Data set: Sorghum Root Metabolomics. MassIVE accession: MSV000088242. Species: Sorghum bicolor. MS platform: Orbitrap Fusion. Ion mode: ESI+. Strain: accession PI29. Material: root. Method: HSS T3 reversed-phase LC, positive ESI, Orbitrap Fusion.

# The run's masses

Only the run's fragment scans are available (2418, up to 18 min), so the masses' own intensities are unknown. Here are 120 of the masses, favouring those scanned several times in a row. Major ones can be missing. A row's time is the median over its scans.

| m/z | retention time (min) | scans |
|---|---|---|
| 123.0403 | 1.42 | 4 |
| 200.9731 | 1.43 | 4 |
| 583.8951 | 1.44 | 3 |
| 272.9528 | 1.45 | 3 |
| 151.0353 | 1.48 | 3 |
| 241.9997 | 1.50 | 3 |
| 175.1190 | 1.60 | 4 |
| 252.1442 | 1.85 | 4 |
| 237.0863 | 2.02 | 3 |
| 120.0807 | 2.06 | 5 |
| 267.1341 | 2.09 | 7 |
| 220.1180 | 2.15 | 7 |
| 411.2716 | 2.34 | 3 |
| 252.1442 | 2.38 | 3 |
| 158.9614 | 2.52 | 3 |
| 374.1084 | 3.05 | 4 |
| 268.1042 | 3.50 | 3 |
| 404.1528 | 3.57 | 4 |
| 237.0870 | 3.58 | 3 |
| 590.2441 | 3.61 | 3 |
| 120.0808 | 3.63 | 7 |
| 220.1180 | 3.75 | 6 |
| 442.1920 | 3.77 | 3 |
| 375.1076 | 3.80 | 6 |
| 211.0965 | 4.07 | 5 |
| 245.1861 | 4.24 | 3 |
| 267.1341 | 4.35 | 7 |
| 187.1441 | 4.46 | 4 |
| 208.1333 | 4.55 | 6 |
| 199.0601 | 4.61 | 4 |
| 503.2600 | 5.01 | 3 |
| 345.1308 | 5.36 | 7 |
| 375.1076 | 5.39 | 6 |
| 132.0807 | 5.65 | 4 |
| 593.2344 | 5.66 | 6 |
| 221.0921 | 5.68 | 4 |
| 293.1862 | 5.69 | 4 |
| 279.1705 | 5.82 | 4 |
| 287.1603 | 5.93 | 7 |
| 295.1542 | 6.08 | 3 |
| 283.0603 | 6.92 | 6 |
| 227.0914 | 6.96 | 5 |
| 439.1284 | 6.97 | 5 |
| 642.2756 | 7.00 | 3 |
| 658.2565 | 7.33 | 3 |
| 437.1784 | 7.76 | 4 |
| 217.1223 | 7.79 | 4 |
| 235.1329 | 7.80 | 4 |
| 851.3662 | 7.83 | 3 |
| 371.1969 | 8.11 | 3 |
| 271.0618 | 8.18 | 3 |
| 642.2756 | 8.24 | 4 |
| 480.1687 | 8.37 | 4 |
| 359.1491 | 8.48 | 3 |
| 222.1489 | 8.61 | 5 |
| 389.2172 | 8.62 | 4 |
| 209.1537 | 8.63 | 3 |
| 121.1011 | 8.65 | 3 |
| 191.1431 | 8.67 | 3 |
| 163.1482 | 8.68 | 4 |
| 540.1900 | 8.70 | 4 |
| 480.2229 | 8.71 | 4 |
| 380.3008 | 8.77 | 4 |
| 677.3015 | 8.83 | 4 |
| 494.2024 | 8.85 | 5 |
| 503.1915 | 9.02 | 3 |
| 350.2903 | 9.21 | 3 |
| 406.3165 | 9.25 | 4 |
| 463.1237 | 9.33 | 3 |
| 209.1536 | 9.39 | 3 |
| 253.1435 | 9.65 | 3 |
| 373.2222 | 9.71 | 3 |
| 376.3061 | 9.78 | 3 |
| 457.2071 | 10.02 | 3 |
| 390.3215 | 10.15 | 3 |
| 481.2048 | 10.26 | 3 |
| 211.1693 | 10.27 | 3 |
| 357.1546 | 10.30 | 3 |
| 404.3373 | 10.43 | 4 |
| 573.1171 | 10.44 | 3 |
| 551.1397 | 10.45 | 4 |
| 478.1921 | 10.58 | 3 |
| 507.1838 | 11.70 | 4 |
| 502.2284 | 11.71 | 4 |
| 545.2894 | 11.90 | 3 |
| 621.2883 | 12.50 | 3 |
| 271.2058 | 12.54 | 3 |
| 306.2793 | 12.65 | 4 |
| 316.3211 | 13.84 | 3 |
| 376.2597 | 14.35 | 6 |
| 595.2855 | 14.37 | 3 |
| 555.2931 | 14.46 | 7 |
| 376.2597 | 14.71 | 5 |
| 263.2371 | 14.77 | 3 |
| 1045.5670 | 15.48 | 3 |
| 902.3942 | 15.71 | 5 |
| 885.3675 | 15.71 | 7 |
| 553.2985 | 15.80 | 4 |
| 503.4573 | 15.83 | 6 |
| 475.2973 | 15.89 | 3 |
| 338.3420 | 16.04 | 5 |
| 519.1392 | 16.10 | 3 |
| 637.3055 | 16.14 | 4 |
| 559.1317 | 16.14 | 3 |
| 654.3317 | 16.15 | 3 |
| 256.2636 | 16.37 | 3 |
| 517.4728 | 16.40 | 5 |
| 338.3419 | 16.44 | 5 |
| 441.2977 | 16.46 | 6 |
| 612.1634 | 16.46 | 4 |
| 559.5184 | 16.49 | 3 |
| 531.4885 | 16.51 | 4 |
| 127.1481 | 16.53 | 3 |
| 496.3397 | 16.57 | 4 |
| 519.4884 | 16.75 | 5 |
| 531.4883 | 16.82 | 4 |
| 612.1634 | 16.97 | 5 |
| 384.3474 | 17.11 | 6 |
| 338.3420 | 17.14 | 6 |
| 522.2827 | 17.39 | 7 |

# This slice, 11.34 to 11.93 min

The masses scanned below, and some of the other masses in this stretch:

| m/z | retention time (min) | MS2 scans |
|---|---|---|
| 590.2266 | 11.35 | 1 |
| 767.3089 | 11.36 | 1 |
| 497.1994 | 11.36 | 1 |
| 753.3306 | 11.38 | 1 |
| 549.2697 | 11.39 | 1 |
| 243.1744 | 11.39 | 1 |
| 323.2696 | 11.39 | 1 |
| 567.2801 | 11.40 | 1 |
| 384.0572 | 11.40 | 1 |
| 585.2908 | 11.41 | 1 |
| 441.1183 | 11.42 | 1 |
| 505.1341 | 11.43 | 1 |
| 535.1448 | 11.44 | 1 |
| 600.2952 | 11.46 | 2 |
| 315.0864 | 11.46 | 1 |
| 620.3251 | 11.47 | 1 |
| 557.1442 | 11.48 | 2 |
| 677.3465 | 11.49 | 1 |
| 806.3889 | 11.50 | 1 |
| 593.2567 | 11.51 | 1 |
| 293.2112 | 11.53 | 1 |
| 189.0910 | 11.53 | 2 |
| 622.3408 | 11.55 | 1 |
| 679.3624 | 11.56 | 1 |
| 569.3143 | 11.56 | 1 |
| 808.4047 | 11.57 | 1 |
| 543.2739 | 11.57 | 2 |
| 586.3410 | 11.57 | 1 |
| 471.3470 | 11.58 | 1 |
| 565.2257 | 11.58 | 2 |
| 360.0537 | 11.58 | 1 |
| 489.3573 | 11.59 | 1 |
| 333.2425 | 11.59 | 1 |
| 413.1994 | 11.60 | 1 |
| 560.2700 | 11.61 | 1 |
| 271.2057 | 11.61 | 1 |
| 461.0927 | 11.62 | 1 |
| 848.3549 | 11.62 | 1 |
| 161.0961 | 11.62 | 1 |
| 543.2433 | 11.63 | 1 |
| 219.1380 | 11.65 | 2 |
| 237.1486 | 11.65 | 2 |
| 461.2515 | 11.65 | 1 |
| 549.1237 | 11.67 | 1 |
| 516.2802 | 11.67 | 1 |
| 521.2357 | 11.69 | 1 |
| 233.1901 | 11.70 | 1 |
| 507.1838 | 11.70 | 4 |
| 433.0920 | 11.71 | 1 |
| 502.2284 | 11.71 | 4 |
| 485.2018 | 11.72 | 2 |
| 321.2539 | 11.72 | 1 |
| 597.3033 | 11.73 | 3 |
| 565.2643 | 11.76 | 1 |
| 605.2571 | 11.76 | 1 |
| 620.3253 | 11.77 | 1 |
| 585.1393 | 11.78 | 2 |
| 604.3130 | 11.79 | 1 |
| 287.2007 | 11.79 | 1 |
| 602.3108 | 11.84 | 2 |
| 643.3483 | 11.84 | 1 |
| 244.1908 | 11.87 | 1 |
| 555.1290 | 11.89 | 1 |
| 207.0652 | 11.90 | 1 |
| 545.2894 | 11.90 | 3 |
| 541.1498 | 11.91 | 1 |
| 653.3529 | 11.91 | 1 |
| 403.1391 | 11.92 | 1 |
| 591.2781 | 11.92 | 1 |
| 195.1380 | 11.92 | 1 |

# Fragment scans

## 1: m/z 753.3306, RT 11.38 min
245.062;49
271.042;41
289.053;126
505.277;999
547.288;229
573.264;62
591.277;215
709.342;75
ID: C35H54NaO16+; most likely C35H54O16 as [M+Na]+. No structure assigned. Estimated probability 0.93.
Peak assignments: 245.062 C8H14NaO7+ | 271.042 C9H12NaO8+ | 289.053 C9H14NaO9+ | 547.288 C30H43O9+ | 573.264 C29H42NaO10+ (C6H12O6 lost)

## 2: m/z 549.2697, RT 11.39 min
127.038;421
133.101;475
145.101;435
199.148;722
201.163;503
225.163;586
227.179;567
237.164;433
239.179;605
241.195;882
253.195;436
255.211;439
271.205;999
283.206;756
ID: Ion formula C29H41O10+; adduct and structure open. Estimated probability 0.97.
Peak assignments: 127.038 C6H7O3+ | 133.101 C10H13+ | 145.101 C11H13+ | 199.148 C15H19+ | 201.163 C15H21+ | 225.163 C17H21+ | 227.179 C17H23+ | 237.164 C18H21+ | 239.179 C18H23+ | 241.195 C18H25+ | 253.195 C19H25+ | 255.211 C19H27+ | 271.205 C19H27O+ | 283.206 C20H27O+

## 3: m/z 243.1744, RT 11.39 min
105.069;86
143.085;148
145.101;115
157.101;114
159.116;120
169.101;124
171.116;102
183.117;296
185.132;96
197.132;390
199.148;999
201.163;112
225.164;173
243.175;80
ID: Ion formula C17H23O+; adduct and structure open. Estimated probability 1.00.
Peak assignments: 105.069 C8H9+ (C9H14O lost) | 143.085 C11H11+ (C6H12O lost) | 145.101 C11H13+ (C6H10O lost) | 157.101 C12H13+ (C5H10O lost) | 159.116 C12H15+ (C5H8O lost) | 169.101 C13H13+ (C4H10O lost) | 171.116 C13H15+ (C4H8O lost) | 183.117 C14H15+ (C3H8O lost) | 185.132 C14H17+ (C3H6O lost) | 197.132 C15H17+ (C2H6O lost) | 199.148 C15H19+ (C2H4O lost) | 201.163 C15H21+ (C2H2O lost) | 225.164 C17H21+ (H2O lost) | 243.175 precursor

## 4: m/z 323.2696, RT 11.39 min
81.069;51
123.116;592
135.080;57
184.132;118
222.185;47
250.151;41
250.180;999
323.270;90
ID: C19H35N2O2+; most likely C19H34N2O2 as [M+H]+. No structure assigned. Estimated probability 0.95.
Candidates for C19H34N2O2 [M+H]+, with the chance of each: CCC(C)Cc1c(C)c(O)n(C2CC(C)(C)NC(C)(C)C2)c1O, p=26% | CCCCCCC1CC(=O)N(C2CC(C)(C)NC(C)(C)C2)C1=O (in silico), p=13% | CCC(C)C1C(=O)N(C2CC(C)(C)NC(C)(C)C2)C(=O)C1(C)C, p=4% | none of these, p=57%
Peak assignments: 81.069 C6H9+ | 123.116 C9H15+ | 135.080 C9H11O+ (C10H24N2O lost) | 184.132 C10H18NO2+ (C9H17N lost) | 222.185 C14H24NO+ (C5H11NO lost) | 250.180 C15H24NO2+ (C4H11N lost) | 323.270 precursor

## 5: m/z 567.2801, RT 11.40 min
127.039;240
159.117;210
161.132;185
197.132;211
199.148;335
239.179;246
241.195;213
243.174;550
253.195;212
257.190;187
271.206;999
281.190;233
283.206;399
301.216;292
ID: Ion formula C29H43O11+; adduct and structure open. Estimated probability 0.96.
Peak assignments: 127.039 C6H7O3+ | 159.117 C12H15+ | 161.132 C12H17+ | 197.132 C15H17+ | 199.148 C15H19+ | 239.179 C18H23+ | 241.195 C18H25+ | 243.174 C17H23O+ | 253.195 C19H25+ | 257.190 C18H25O+ | 271.206 C19H27O+ | 283.206 C20H27O+

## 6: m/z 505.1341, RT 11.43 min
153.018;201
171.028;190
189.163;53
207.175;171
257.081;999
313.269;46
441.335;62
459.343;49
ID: C24H25O12+; most likely C24H24O12 as [M+H]+. No structure assigned. Estimated probability 0.96. Likely class: Flavonoids.
Candidates for C24H24O12 [M+H]+, with the chance of each: O=C(O)CC(=O)OCC1OC(Oc2cc(O)c3c(c2)OC(c2ccccc2)CC3=O)C(O)C(O)C1O (in silico), p=21% | none of these, p=79%
Peak assignments: 153.018 C7H5O4+ | 171.028 C7H7O5+ | 257.081 C15H13O4+

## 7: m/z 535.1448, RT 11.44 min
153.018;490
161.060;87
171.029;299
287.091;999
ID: Ion formula C25H27O13+; adduct and structure open.

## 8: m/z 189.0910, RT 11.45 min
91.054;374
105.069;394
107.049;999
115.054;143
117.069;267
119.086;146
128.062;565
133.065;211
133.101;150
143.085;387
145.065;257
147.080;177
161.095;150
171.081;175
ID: Ion formula C12H13O2+; adduct and structure open. Estimated probability 1.00.
Peak assignments: 91.054 C7H7+ (C5H6O2 lost) | 105.069 C8H9+ (C4H4O2 lost) | 107.049 C7H7O+ (C5H6O lost) | 115.054 C9H7+ (C3H6O2 lost) | 117.069 C9H9+ (C3H4O2 lost) | 119.086 C9H11+ (C3H2O2 lost) | 128.062 C10H8+• | 133.065 C9H9O+ (C3H4O lost) | 133.101 C10H13+ (C2O2 lost) | 143.085 C11H11+ (CH2O2 lost) | 145.065 C10H9O+ (C2H4O lost) | 147.080 C10H11O+ (C2H2O lost) | 161.095 C11H13O+ (CO lost) | 171.081 C12H11O+ (H2O lost)

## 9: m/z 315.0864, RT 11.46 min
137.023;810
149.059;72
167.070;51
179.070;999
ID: C17H15O6+; most likely C17H14O6 as [M+H]+. No structure assigned. Estimated probability 0.75.
Peak assignments: 137.023 C7H5O3+ (C10H10O3 lost) | 149.059 C9H9O2+ (C8H6O4 lost) | 167.070 C9H11O3+ (C8H4O3 lost) | 179.070 C10H11O3+ (C7H4O3 lost)

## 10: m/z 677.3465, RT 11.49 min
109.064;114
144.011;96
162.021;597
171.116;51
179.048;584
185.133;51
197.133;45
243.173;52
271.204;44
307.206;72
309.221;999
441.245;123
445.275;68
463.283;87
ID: Low-mass fragments fit 171.116 C13H15+, 109.064 C7H9O+.

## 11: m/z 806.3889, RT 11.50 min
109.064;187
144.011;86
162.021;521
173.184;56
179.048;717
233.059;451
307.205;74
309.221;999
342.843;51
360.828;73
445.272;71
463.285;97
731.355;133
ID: Mass differences fit C2H5NO2 to 731.355. Low-mass fragments fit 109.064 C7H9O+.

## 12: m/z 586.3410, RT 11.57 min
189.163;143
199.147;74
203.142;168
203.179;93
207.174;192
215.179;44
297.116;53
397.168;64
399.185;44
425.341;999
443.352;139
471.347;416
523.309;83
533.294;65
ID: C30H52NO8S+; most likely C30H48O8S as [M+NH4]+. No structure assigned. Estimated probability 0.98. Likely class: Prenol lipids.
Peak assignments: 189.163 C14H21+ | 199.147 C15H19+ | 203.142 C14H19O+ | 203.179 C15H23+ | 207.174 C14H23O+ | 215.179 C16H23+ | 425.341 C29H45O2+ | 443.352 C29H47O3+ (CH5NO5S lost) | 471.347 C27H51O4S+ (C3HNO4 lost)

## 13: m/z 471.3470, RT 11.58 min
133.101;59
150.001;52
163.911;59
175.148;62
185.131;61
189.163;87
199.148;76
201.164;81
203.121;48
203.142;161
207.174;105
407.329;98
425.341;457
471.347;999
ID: Ion formula C30H47O4+; adduct and structure open. Estimated probability 1.00. Likely class: Prenol lipids.
Peak assignments: 133.101 C10H13+ | 175.148 C13H19+ | 185.131 C14H17+ | 189.163 C14H21+ | 199.148 C15H19+ | 201.164 C15H21+ | 203.142 C14H19O+ | 207.174 C14H23O+ | 407.329 C29H43O+ (CH2O2 + H2O lost) | 425.341 C29H45O2+ (CH2O2 lost) | 471.347 precursor

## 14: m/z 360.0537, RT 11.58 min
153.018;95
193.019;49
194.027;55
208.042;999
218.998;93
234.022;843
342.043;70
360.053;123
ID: C17H14NO6S+; most likely C17H13NO6S as [M+H]+. No structure assigned. Estimated probability 0.97.
Peak assignments: 153.018 C7H5O4+ | 194.027 C9H8NO2S+ (C8H6O4 lost) | 208.042 C10H10NO2S+ (C7H4O4 lost) | 234.022 C11H8NO3S+ (C6H6O3 lost) | 360.053 precursor

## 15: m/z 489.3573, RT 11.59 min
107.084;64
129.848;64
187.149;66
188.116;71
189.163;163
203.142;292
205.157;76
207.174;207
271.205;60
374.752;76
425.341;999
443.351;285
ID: [M+H]+ of C30H48O5; a weak lead is CC1(CO)CCC2(C(=O)O)CCC3(C)C(=CCC4C5(C)CC(O)C(O)C(C)(C)C5CCC43C)C2C1 or something close to it. Estimated probability 0.50. Likely class: Prenol lipids.
Peak assignments: 107.084 C8H11+ | 189.163 C14H21+ | 203.142 C14H19O+ | 205.157 C14H21O+ | 207.174 C14H23O+ | 271.205 C19H27O+ | 425.341 C29H45O2+ (CH2O2 + H2O lost) | 443.351 C29H47O3+ (CH2O2 lost)

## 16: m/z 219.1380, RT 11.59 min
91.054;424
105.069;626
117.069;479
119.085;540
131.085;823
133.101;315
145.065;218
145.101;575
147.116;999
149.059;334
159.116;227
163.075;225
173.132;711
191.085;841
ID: Ion formula C14H19O2+; adduct and structure open. Estimated probability 1.00.
Candidates for C14H18O2 [M+H]+, with the chance of each: C=C(C)C1CC=C(C2CC=CC(=O)O2)CC1, p=13% | C=C1C(=O)OC2C=C3CCC(C)C3(C)CC12, p=3% | none of these, p=84%
Peak assignments: 91.054 C7H7+ (C7H12O2 lost) | 105.069 C8H9+ (C6H10O2 lost) | 117.069 C9H9+ (C5H10O2 lost) | 119.085 C9H11+ (C5H8O2 lost) | 131.085 C10H11+ (C4H8O2 lost) | 133.101 C10H13+ (C4H6O2 lost) | 145.065 C10H9O+ (C4H10O lost) | 145.101 C11H13+ (C3H6O2 lost) | 147.116 C11H15+ (C3H4O2 lost) | 149.059 C9H9O2+ (C5H10 lost) | 159.116 C12H15+ (C2H4O2 lost) | 163.075 C10H11O2+ (C4H8 lost) | 173.132 C13H17+ (CH2O2 lost)

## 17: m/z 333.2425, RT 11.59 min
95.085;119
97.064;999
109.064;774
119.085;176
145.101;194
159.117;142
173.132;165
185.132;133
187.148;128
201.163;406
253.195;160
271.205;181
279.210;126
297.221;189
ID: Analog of testosterone acetate (CC(=O)OC1CCC2C3CCC4=CC(=O)CCC4(C)C3CCC12C); mass difference +2.0157, +H2. 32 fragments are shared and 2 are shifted. Formula C21H32O3, [M+H]+. Reads as two more hydrogens (a reduced form). Treat the relationship as a lead only.
Peak assignments: 95.085 C7H11+ | 97.064 C6H9O+ | 109.064 C7H9O+ | 119.085 C9H11+ | 145.101 C11H13+ (C10H20O3 lost) | 159.117 C12H15+ (C9H18O3 lost) | 173.132 C13H17+ (C8H16O3 lost) | 185.132 C14H17+ (C7H16O3 lost) | 187.148 C14H19+ (C7H14O3 lost) | 201.163 C15H21+ (C6H12O3 lost) | 253.195 C19H25+ | 271.205 C19H27O+ (C2H6O2 lost)

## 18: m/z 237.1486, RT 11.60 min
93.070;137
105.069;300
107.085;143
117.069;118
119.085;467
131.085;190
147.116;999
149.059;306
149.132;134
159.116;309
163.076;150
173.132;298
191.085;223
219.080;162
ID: C14H21O3+; most likely C14H20O3 as [M+H]+. No structure assigned. Estimated probability 0.90.
Peak assignments: 93.070 C7H9+ (C7H12O3 lost) | 105.069 C8H9+ (C6H12O3 lost) | 107.085 C8H11+ (C6H10O3 lost) | 117.069 C9H9+ (C5H12O3 lost) | 119.085 C9H11+ (C5H10O3 lost) | 131.085 C10H11+ (C4H10O3 lost) | 147.116 C11H15+ (C3H6O3 lost) | 149.059 C9H9O2+ (C5H12O lost) | 149.132 C11H17+ (C3H4O3 lost) | 159.116 C12H15+ (C2H6O3 lost) | 163.076 C10H11O2+ (C4H10O lost) | 173.132 C13H17+ (CH2O2 + H2O lost)

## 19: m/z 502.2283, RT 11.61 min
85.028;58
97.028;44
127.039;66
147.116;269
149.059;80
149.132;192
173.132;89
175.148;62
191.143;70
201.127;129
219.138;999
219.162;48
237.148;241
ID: C23H36NO11+; most likely C23H32O11 as [M+NH4]+. No structure assigned. Estimated probability 0.97.
Peak assignments: 85.028 C4H5O2+ | 97.028 C5H5O2+ | 127.039 C6H7O3+ | 147.116 C11H15+ | 149.059 C9H9O2+ | 149.132 C11H17+ | 173.132 C13H17+ | 175.148 C13H19+ | 191.143 C13H19O+ | 201.127 C14H17O+ | 219.138 C14H19O2+ | 237.148 C14H21O3+

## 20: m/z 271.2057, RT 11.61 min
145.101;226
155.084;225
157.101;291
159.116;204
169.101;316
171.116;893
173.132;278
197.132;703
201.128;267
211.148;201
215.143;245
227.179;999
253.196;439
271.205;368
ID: Ion formula C19H27O+; adduct and structure open. Estimated probability 1.00.
Peak assignments: 145.101 C11H13+ (C8H14O lost) | 155.084 C12H11+ (C7H16O lost) | 157.101 C12H13+ (C7H14O lost) | 159.116 C12H15+ (C7H12O lost) | 169.101 C13H13+ (C6H14O lost) | 171.116 C13H15+ (C6H12O lost) | 173.132 C13H17+ (C6H10O lost) | 197.132 C15H17+ (C4H10O lost) | 201.128 C14H17O+ (C5H10 lost) | 211.148 C16H19+ (C3H8O lost) | 215.143 C15H19O+ (C4H8 lost) | 227.179 C17H23+ (C2H4O lost) | 271.205 precursor

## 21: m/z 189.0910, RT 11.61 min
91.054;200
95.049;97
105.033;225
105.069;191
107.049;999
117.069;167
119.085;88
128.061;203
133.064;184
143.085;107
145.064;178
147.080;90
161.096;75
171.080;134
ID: Ion formula C12H13O2+; adduct and structure open. Estimated probability 1.00.
Peak assignments: 91.054 C7H7+ (C5H6O2 lost) | 95.049 C6H7O+ (C6H6O lost) | 105.033 C7H5O+ (C5H8O lost) | 105.069 C8H9+ (C4H4O2 lost) | 107.049 C7H7O+ (C5H6O lost) | 117.069 C9H9+ (C3H4O2 lost) | 119.085 C9H11+ (C3H2O2 lost) | 128.061 C10H8+• | 133.064 C9H9O+ (C3H4O lost) | 143.085 C11H11+ (CH2O2 lost) | 145.064 C10H9O+ (C2H4O lost) | 147.080 C10H11O+ (C2H2O lost) | 161.096 C11H13O+ (CO lost) | 171.080 C12H11O+ (H2O lost)

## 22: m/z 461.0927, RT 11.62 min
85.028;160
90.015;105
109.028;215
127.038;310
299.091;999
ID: Level 4: C18H21O14+.
Peak assignments: 85.028 C4H5O2+ | 109.028 C6H5O2+ | 127.038 C6H7O3+

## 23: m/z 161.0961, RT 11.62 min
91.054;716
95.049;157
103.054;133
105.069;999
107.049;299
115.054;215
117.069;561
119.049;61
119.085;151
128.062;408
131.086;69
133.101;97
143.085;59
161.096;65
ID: Ion formula C11H13O+; adduct and structure open. Estimated probability 1.00.
Peak assignments: 91.054 C7H7+ (C4H6O lost) | 95.049 C6H7O+ (C5H6 lost) | 103.054 C8H7+ (C3H6O lost) | 105.069 C8H9+ (C3H4O lost) | 107.049 C7H7O+ (C4H6 lost) | 115.054 C9H7+ (C2H6O lost) | 117.069 C9H9+ (C2H4O lost) | 119.049 C8H7O+ (C3H6 lost) | 119.085 C9H11+ (C2H2O lost) | 128.062 C10H8+• | 131.086 C10H11+ (CH2O lost) | 133.101 C10H13+ (CO lost) | 143.085 C11H11+ (H2O lost) | 161.096 precursor

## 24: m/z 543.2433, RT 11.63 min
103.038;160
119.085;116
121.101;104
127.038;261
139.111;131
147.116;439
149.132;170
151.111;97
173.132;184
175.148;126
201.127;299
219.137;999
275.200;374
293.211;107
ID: Ion formula C26H39O12+; adduct and structure open. Estimated probability 0.97.
Peak assignments: 103.038 C4H7O3+ | 119.085 C9H11+ | 121.101 C9H13+ | 127.038 C6H7O3+ | 139.111 C9H15O+ | 147.116 C11H15+ | 149.132 C11H17+ | 151.111 C10H15O+ | 173.132 C13H17+ | 175.148 C13H19+ | 201.127 C14H17O+ | 219.137 C14H19O2+ | 275.200 C18H27O2+ | 293.211 C18H29O3+

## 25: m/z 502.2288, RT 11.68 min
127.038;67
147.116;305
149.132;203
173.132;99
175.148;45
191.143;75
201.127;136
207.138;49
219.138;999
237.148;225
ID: C23H36NO11+; most likely C23H32O11 as [M+NH4]+. No structure assigned. Estimated probability 0.98.
Peak assignments: 127.038 C6H7O3+ | 147.116 C11H15+ | 149.132 C11H17+ | 173.132 C13H17+ | 175.148 C13H19+ | 191.143 C13H19O+ | 201.127 C14H17O+ | 207.138 C13H19O2+ | 219.138 C14H19O2+ | 237.148 C14H21O3+

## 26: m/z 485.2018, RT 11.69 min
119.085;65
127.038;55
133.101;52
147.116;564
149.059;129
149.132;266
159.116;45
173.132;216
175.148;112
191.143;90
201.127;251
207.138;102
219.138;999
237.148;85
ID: Elutes with scan 19, and the two masses fit one molecule, C23H32O11, as [M+NH4]+ there and [M+H]+ here. That would make the ion C23H33O11+.
Peak assignments: 119.085 C9H11+ | 127.038 C6H7O3+ | 133.101 C10H13+ | 147.116 C11H15+ | 149.059 C9H9O2+ | 149.132 C11H17+ | 159.116 C12H15+ | 173.132 C13H17+ | 175.148 C13H19+ | 191.143 C13H19O+ | 201.127 C14H17O+ | 207.138 C13H19O2+ | 219.138 C14H19O2+ | 237.148 C14H21O3+

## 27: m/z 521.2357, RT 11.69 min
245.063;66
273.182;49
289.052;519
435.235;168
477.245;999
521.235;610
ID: C25H38NaO10+; most likely C25H38O10 as [M+Na]+. No structure assigned. Estimated probability 0.98.
Peak assignments: 245.063 C8H14NaO7+ | 273.182 C16H26NaO2+ | 289.052 C9H14NaO9+ | 435.235 C22H36NaO7+ (C3H2O3 lost) | 477.245 C24H38NaO8+ (CO2 lost) | 521.235 precursor

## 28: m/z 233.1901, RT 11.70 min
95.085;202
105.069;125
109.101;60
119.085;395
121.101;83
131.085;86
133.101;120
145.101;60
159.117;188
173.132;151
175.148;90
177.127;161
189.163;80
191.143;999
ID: Ion formula C16H25O+; adduct and structure open. Estimated probability 1.00.
Peak assignments: 95.085 C7H11+ (C9H14O lost) | 105.069 C8H9+ (C8H16O lost) | 109.101 C8H13+ (C8H12O lost) | 119.085 C9H11+ (C7H14O lost) | 121.101 C9H13+ (C7H12O lost) | 131.085 C10H11+ (C6H14O lost) | 133.101 C10H13+ (C6H12O lost) | 145.101 C11H13+ (C5H12O lost) | 159.117 C12H15+ (C4H10O lost) | 173.132 C13H17+ (C3H8O lost) | 175.148 C13H19+ (C3H6O lost) | 177.127 C12H17O+ (C4H8 lost) | 189.163 C14H21+ (C2H4O lost) | 191.143 C13H19O+ (C3H6 lost)

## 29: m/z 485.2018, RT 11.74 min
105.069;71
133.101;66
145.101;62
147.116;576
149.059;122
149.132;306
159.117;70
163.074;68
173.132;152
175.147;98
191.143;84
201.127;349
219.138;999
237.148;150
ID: Elutes with scan 19, and together they fit one molecule, C23H32O11, as [M+NH4]+ there and [M+H]+ here. The ion is then C23H33O11+.
Peak assignments: 105.069 C8H9+ | 133.101 C10H13+ | 145.101 C11H13+ | 147.116 C11H15+ | 149.059 C9H9O2+ | 149.132 C11H17+ | 159.117 C12H15+ | 163.074 C10H11O2+ | 173.132 C13H17+ | 175.147 C13H19+ | 191.143 C13H19O+ | 201.127 C14H17O+ | 219.138 C14H19O2+ | 237.148 C14H21O3+

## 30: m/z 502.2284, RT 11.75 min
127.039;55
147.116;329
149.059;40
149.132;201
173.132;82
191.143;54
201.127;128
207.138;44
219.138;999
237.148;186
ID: C23H36NO11+; most likely C23H32O11 as [M+NH4]+. No structure assigned. Estimated probability 0.98.
Peak assignments: 127.039 C6H7O3+ | 147.116 C11H15+ | 149.059 C9H9O2+ | 149.132 C11H17+ | 173.132 C13H17+ | 191.143 C13H19O+ | 201.127 C14H17O+ | 207.138 C13H19O2+ | 219.138 C14H19O2+ | 237.148 C14H21O3+

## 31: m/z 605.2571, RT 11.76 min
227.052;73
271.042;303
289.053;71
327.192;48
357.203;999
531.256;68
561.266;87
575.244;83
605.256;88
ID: C29H42NaO12+; most likely C29H42O12 as [M+Na]+. No structure assigned. Estimated probability 0.98. Likely class: Prenol lipids.
Peak assignments: 227.052 C8H12NaO6+ | 271.042 C9H12NaO8+ | 289.053 C9H14NaO9+ | 327.192 C19H28NaO3+ | 357.203 C20H30NaO4+ | 531.256 C29H39O9+ | 561.266 C28H42NaO10+ (CO2 lost) | 575.244 C28H40NaO11+ (CH2O lost) | 605.256 precursor

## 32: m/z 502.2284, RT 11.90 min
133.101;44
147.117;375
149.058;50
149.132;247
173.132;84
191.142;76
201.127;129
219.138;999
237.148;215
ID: C23H36NO11+; most likely C23H32O11 as [M+NH4]+. No structure assigned. Estimated probability 0.98.
Peak assignments: 133.101 C10H13+ | 147.117 C11H15+ | 149.058 C9H9O2+ | 149.132 C11H17+ | 173.132 C13H17+ | 191.142 C13H19O+ | 201.127 C14H17O+ | 219.138 C14H19O2+ | 237.148 C14H21O3+

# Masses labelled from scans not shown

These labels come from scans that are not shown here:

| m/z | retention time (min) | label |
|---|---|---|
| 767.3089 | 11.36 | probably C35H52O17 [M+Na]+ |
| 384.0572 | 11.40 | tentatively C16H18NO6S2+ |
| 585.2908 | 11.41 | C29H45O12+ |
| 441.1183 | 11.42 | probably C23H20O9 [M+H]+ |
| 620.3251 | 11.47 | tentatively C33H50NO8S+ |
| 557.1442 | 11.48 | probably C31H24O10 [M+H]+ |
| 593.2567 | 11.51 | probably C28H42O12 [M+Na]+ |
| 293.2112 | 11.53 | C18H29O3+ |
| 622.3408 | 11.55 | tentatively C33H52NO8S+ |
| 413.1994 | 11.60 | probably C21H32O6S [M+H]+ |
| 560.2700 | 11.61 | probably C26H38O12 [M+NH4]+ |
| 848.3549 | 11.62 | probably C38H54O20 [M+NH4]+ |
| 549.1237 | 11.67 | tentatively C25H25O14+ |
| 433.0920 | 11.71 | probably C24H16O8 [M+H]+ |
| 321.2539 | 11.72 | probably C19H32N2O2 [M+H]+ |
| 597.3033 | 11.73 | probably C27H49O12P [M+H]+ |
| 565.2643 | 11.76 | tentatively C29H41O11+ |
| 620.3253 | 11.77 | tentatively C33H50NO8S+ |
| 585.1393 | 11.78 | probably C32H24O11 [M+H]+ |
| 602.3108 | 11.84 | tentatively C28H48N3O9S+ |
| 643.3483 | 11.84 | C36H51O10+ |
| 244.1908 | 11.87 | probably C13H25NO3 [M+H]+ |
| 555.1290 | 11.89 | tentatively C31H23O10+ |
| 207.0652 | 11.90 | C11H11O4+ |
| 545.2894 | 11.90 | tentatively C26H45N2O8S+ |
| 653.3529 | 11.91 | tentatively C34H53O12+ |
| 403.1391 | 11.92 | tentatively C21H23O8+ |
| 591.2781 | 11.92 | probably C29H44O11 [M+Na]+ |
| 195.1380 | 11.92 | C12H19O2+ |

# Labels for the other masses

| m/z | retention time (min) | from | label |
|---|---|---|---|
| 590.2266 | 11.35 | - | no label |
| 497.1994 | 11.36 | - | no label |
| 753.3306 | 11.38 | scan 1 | probably C35H54O16 [M+Na]+ |
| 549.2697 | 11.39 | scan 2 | C29H41O10+ |
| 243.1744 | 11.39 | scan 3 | C17H23O+ |
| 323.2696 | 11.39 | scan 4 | probably C19H34N2O2 [M+H]+ |
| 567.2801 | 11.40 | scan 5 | C29H43O11+ |
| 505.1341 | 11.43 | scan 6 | probably C24H24O12 [M+H]+ |
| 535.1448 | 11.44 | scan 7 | probably C25H27O13+ |
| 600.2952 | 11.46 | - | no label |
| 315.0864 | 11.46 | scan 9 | probably C17H14O6 [M+H]+ |
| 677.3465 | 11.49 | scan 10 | no label |
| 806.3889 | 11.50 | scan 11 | no label |
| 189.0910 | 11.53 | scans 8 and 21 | C12H13O2+ |
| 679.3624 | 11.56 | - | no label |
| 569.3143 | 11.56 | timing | probably [M+H]+ of the molecule that gives 586.3410 (C30H48O8S) |
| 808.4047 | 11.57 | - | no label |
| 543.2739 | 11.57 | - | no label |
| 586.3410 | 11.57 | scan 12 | probably C30H48O8S [M+NH4]+ |
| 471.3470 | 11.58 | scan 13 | C30H47O4+ |
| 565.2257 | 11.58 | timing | probably [M+Na]+ of the molecule that gives 560.2700 (C26H38O12) |
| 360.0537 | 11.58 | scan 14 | probably C17H13NO6S [M+H]+ |
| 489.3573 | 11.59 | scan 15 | tentatively CC1(CO)CCC2(C(=O)O)CCC3(C)C(=CCC4C5(C)CC(O)C(O)C(C)(C)C5CCC43C)C2C1 or an isomer, C30H48O5 [M+H]+ |
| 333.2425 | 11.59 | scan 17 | probably C21H32O3 [M+H]+ |
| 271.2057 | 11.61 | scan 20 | C19H27O+ |
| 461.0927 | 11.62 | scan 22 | C18H21O14+ |
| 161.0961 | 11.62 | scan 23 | C11H13O+ |
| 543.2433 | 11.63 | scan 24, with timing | probably [M+H]+ of the molecule that gives 560.2700 (C26H38O12) |
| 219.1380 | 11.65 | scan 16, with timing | probably [M+H-H2O]+ of the molecule that gives 237.1486 (C14H20O3) |
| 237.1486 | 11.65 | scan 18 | probably C14H20O3 [M+H]+ |
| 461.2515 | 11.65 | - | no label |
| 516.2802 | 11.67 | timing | probably [M+NH4]+ of the molecule that gives 521.2357 (C25H38O10) |
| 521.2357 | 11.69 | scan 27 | probably C25H38O10 [M+Na]+ |
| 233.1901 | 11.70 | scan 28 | C16H25O+ |
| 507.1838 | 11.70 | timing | probably [M+Na]+ of the molecule that gives 502.2284 (C23H32O11) |
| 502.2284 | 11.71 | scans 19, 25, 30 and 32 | probably C23H32O11 [M+NH4]+ |
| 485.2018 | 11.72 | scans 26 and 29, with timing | probably [M+H]+ of the molecule that gives 502.2284 (C23H32O11) |
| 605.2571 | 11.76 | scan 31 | probably C29H42O12 [M+Na]+ |
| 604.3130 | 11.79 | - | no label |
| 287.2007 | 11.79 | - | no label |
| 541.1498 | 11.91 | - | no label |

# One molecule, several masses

- At 11.57 min, 2 masses probably come from one molecule, C30H48O8S: 586.3410 [M+NH4]+ and 569.3143 [M+H]+.
- At 11.61 min, 3 masses probably come from one molecule, C26H38O12: 560.2700 [M+NH4]+, 543.2433 [M+H]+ and 565.2257 [M+Na]+.
- At 11.65 min, 2 masses probably come from one molecule, C14H20O3: 237.1486 [M+H]+ and 219.1380 [M+H-H2O]+.
- At 11.69 min, 2 masses probably come from one molecule, C25H38O10: 521.2357 [M+Na]+ and 516.2802 [M+NH4]+.
- At 11.71 min, 3 masses probably come from one molecule, C23H32O11: 502.2284 [M+NH4]+, 485.2018 [M+H]+ and 507.1838 [M+Na]+.